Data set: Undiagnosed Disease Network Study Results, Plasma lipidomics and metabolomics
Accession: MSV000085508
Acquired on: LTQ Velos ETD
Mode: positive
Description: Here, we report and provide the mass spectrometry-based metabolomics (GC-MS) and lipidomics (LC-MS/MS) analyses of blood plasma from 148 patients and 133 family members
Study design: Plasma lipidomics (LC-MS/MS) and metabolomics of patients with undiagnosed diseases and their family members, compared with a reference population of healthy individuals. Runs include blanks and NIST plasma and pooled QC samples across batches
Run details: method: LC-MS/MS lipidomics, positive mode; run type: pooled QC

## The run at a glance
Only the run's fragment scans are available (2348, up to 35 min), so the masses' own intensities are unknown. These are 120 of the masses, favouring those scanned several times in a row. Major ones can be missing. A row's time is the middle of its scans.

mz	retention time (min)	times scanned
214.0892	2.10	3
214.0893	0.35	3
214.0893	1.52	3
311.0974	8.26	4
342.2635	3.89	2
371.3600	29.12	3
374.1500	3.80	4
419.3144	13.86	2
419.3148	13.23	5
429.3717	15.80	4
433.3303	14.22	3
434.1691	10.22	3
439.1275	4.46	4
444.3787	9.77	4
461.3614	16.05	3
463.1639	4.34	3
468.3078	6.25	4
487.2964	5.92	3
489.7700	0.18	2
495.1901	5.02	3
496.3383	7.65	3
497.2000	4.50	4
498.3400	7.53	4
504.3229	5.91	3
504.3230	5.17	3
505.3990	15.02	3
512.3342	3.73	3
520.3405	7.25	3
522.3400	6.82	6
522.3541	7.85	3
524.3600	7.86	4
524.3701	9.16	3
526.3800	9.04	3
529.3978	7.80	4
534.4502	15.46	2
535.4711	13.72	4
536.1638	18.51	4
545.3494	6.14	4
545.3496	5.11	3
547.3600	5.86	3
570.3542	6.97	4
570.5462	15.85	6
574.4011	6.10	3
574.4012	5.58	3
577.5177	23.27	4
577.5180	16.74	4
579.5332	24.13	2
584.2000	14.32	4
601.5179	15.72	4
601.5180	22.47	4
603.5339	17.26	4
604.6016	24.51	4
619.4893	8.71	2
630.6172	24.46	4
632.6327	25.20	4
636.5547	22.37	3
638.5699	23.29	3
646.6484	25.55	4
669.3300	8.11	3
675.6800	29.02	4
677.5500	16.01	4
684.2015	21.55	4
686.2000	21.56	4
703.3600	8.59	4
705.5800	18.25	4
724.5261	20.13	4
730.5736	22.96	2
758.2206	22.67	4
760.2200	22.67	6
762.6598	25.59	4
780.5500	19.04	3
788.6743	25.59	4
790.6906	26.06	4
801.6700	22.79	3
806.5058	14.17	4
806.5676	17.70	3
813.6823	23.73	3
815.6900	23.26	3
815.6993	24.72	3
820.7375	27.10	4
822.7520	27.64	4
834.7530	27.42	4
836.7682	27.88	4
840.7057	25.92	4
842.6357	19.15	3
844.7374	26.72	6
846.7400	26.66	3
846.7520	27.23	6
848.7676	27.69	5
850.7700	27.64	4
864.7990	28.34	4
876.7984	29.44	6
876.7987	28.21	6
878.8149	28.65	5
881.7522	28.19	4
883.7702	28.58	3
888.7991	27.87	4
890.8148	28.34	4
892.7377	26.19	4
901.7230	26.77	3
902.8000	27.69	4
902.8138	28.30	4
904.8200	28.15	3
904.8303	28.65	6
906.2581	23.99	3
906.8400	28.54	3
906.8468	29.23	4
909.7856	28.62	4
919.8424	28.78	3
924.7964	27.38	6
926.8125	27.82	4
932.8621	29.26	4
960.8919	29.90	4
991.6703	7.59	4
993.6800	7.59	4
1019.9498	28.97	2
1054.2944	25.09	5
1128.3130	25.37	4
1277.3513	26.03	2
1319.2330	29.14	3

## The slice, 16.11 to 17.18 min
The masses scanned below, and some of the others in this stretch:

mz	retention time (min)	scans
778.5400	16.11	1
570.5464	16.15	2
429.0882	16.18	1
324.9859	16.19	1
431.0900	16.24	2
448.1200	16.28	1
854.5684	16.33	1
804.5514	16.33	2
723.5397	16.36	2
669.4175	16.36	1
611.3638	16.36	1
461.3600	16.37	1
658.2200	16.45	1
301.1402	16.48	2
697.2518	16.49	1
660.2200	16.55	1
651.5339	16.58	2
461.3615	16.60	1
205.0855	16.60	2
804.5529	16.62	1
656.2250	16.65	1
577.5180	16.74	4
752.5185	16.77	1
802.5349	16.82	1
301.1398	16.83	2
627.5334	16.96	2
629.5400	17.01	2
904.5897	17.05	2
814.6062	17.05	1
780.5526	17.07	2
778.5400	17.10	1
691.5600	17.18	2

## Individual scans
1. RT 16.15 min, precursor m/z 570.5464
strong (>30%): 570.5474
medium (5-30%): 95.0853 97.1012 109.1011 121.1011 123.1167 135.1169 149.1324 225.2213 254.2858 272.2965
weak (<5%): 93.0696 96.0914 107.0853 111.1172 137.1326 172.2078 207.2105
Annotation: Small ions: 149.1324 C11H17+, 137.1326 C10H17+, 135.1169 C10H15+, 123.1167 C9H15+, 121.1011 C9H13+, 111.1172 C8H15+, 109.1011 C8H13+, 107.0853 C8H11+, 97.1012 C7H13+, 95.0853 C7H11+, 93.0696 C7H9+. No formula scored well. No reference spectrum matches.

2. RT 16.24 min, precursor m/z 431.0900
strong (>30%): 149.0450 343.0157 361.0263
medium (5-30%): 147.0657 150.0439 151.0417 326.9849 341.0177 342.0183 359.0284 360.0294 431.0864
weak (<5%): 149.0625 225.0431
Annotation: Reads as inorganic or metal-containing ion. This scan alone may not settle the call. Confidence 0.78.

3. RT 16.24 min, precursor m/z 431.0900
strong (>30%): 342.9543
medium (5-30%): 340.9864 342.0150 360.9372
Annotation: Reads as inorganic or metal-containing ion. This scan alone may not settle the call. Confidence 0.78.

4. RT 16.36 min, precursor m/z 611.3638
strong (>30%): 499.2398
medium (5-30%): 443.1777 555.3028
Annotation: Ion formula probably C40H52O3P+. Confidence 0.66. Likely class: Benzene and substituted derivatives.
Structure candidates for C40H51O3P [M+H]+, most likely first:
- CC(C)(C)c1ccc(OP(Oc2ccc(-c3ccccc3)cc2)Oc2ccc(C(C)(C)C)cc2C(C)(C)C)c(C(C)(C)C)c1 (in silico), p=10%
- other, p=90%
Annotated peaks:
- 443.1777 C28H28O3P+
- 499.2398 C32H36O3P+
- 555.3028 C36H44O3P+

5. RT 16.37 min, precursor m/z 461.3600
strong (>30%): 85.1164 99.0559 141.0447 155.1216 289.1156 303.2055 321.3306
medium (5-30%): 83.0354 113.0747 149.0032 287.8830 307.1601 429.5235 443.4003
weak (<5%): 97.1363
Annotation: Ion formula probably C29H49O4+. This scan alone may not settle the call. Some main peaks are unassigned, so the spectrum may be mixed.

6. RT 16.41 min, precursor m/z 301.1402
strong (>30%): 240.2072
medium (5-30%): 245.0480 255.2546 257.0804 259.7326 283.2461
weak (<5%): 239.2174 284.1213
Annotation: Composition C16H22NaO4+; not identified further. Another ion of the same compound would help confirm this.

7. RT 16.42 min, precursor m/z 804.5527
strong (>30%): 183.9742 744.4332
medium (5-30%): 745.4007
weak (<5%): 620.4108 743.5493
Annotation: Ion formula probably C46H79NO8P+. This scan alone may not settle the call. Some main peaks are unassigned, so the spectrum may be mixed.

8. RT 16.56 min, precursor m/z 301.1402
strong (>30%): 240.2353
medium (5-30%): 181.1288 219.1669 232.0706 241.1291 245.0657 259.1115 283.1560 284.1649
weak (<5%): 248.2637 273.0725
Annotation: Composition C16H22NaO4+; not identified further. Another ion of the same compound would help confirm this.

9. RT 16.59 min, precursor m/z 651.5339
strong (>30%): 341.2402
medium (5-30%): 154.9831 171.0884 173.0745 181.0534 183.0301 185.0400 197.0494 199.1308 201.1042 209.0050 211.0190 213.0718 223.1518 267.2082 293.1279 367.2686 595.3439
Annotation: Composition C43H71O4+; not identified further. This scan alone may not settle the call. Some main peaks are unassigned, so the spectrum may be mixed.

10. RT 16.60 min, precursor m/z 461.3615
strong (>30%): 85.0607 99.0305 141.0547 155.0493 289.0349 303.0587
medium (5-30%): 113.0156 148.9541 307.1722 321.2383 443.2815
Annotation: Composition C29H49O4+; not identified further. This scan alone may not settle the call. Some main peaks are unassigned, so the spectrum may be mixed.

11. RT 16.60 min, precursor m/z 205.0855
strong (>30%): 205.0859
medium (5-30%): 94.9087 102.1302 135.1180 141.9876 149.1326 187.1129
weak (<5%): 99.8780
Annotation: Ion formula probably C12H13O3+. This scan alone may not settle the call.

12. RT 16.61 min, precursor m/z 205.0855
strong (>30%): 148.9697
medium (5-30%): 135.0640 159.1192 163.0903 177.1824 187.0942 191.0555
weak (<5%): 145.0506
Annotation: Ion formula probably C12H13O3+. This scan alone may not settle the call. Some main peaks are unassigned, so the spectrum may be mixed.

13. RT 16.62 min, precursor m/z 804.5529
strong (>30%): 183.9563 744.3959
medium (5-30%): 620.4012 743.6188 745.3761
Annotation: Composition C46H79NO8P+; not identified further. Confidence 0.98. Likely class: Glycerophospholipids. This scan alone may not settle the call.

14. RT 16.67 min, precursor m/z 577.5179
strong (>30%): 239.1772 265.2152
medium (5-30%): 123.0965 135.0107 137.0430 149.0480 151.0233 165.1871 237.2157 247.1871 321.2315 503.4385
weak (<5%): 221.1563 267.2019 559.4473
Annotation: Ion formula probably C37H69O4+.

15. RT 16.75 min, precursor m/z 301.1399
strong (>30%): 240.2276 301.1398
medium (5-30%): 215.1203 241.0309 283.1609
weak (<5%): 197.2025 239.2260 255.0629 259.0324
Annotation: Composition C16H22NaO4+; not identified further. Another ion of the same compound would help confirm this.

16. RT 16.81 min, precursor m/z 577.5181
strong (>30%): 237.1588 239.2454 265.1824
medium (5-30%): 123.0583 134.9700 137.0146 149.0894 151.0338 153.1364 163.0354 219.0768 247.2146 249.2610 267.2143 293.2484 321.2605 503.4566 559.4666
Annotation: Composition C37H69O4+; not identified further. This scan alone may not settle the call.

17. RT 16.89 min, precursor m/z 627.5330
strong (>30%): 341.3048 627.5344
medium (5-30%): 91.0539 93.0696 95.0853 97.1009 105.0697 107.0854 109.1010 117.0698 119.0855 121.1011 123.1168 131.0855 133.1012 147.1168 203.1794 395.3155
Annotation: Ion formula probably C41H71O4+.
Annotated peaks:
- 91.0539 C7H7+
- 93.0696 C7H9+
- 95.0853 C7H11+
- 97.1009 C7H13+
- 105.0697 C8H9+
- 107.0854 C8H11+
- 109.1010 C8H13+
- 117.0698 C9H9+
- 119.0855 C9H11+
- 121.1011 C9H13+
- 123.1168 C9H15+
- 131.0855 C10H11+
- 133.1012 C10H13+
- 147.1168 C11H15+
- 203.1794 C15H23+
- 341.3048 C21H41O3+
- 395.3155 C24H43O4+
- 627.5344 precursor

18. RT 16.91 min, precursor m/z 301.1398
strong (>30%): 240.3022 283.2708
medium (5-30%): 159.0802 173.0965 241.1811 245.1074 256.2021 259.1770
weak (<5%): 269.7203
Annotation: Composition C16H22NaO4+; not identified further. Another ion of the same compound would help confirm this.

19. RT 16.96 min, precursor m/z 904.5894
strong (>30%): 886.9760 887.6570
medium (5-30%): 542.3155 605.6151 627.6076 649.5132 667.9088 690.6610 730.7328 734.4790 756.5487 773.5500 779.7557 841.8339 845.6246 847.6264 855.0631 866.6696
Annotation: Ion formula probably C47H87NO13P+. Some main peaks are unassigned, so the spectrum may be mixed.

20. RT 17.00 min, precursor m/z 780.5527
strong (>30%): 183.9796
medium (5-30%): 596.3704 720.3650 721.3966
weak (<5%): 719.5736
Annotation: Tentatively the lipid PC 36:5 (C44H78NO8P, [M+H]+). Confidence 0.66.
Annotated peaks:
- 596.3704 C32H55NO7P+

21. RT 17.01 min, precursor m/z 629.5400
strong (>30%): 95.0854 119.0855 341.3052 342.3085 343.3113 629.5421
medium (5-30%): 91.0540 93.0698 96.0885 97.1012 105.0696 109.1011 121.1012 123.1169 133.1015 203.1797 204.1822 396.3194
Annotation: Ion formula probably C41H71O4+. Confidence 0.87. Likely class: Glycerolipids. The selected precursor is its M+2 isotope peak.

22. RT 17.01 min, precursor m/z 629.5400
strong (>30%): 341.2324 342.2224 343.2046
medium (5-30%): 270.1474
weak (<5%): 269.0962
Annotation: Ion formula probably C41H71O4+. The selected precursor is its M+2 isotope peak.

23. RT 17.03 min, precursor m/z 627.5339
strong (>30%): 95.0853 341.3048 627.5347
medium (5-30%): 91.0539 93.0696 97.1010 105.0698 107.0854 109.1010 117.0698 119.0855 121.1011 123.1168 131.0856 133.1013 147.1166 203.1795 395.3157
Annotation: Ion formula probably C41H71O4+.
Annotated peaks:
- 91.0539 C7H7+
- 93.0696 C7H9+
- 95.0853 C7H11+
- 97.1010 C7H13+
- 105.0698 C8H9+
- 107.0854 C8H11+
- 109.1010 C8H13+
- 117.0698 C9H9+
- 119.0855 C9H11+
- 121.1011 C9H13+
- 123.1168 C9H15+
- 131.0856 C10H11+
- 133.1013 C10H13+
- 147.1166 C11H15+
- 203.1795 C15H23+
- 341.3048 C21H41O3+
- 395.3157 C24H43O4+
- 627.5347 precursor

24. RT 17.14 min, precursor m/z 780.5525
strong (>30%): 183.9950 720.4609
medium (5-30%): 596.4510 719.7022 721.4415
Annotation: Ion C44H79NO8P+, likely [M+H]+ of C44H78NO8P; structure open. Confidence 0.77.

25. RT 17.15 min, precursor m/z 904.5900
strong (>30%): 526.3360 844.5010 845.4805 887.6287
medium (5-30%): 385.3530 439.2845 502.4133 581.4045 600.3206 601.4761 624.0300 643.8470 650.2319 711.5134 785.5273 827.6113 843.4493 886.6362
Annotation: Ion formula probably C47H87NO13P+. This scan alone may not settle the call. Some main peaks are unassigned, so the spectrum may be mixed.

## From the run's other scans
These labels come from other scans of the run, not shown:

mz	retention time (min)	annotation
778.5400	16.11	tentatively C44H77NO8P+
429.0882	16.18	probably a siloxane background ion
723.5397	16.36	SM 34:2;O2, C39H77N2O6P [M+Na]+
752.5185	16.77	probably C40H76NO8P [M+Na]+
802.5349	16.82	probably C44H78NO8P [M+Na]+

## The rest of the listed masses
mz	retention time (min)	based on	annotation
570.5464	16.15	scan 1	no label
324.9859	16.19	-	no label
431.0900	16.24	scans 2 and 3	probably an inorganic or metal-containing ion
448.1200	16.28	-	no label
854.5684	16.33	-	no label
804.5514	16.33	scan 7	tentatively C46H79NO8P+ (the spectrum may be mixed)
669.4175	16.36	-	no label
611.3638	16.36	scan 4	tentatively C40H52O3P+
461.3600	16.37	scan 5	tentatively C29H49O4+ (the spectrum may be mixed)
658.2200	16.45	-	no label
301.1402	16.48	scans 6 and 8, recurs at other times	probably C16H22NaO4+ (perhaps background, or a peak's tail)
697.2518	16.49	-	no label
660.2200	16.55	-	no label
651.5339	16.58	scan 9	probably C43H71O4+ (the spectrum may be mixed)
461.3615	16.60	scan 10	probably C29H49O4+ (the spectrum may be mixed)
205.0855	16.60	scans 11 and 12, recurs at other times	tentatively C12H13O3+ (perhaps background, or a peak's tail)
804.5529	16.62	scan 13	probably C46H79NO8P+
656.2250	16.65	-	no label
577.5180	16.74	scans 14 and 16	tentatively C37H69O4+
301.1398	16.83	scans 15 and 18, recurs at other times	probably C16H22NaO4+ (perhaps background, or a peak's tail)
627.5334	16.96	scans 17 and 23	tentatively C41H71O4+
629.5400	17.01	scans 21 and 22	perhaps an isotope peak of C41H71O4+
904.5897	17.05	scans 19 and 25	tentatively C47H87NO13P+ (the spectrum may be mixed)
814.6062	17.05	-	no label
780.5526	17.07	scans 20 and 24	tentatively PC 36:5, C44H78NO8P [M+H]+
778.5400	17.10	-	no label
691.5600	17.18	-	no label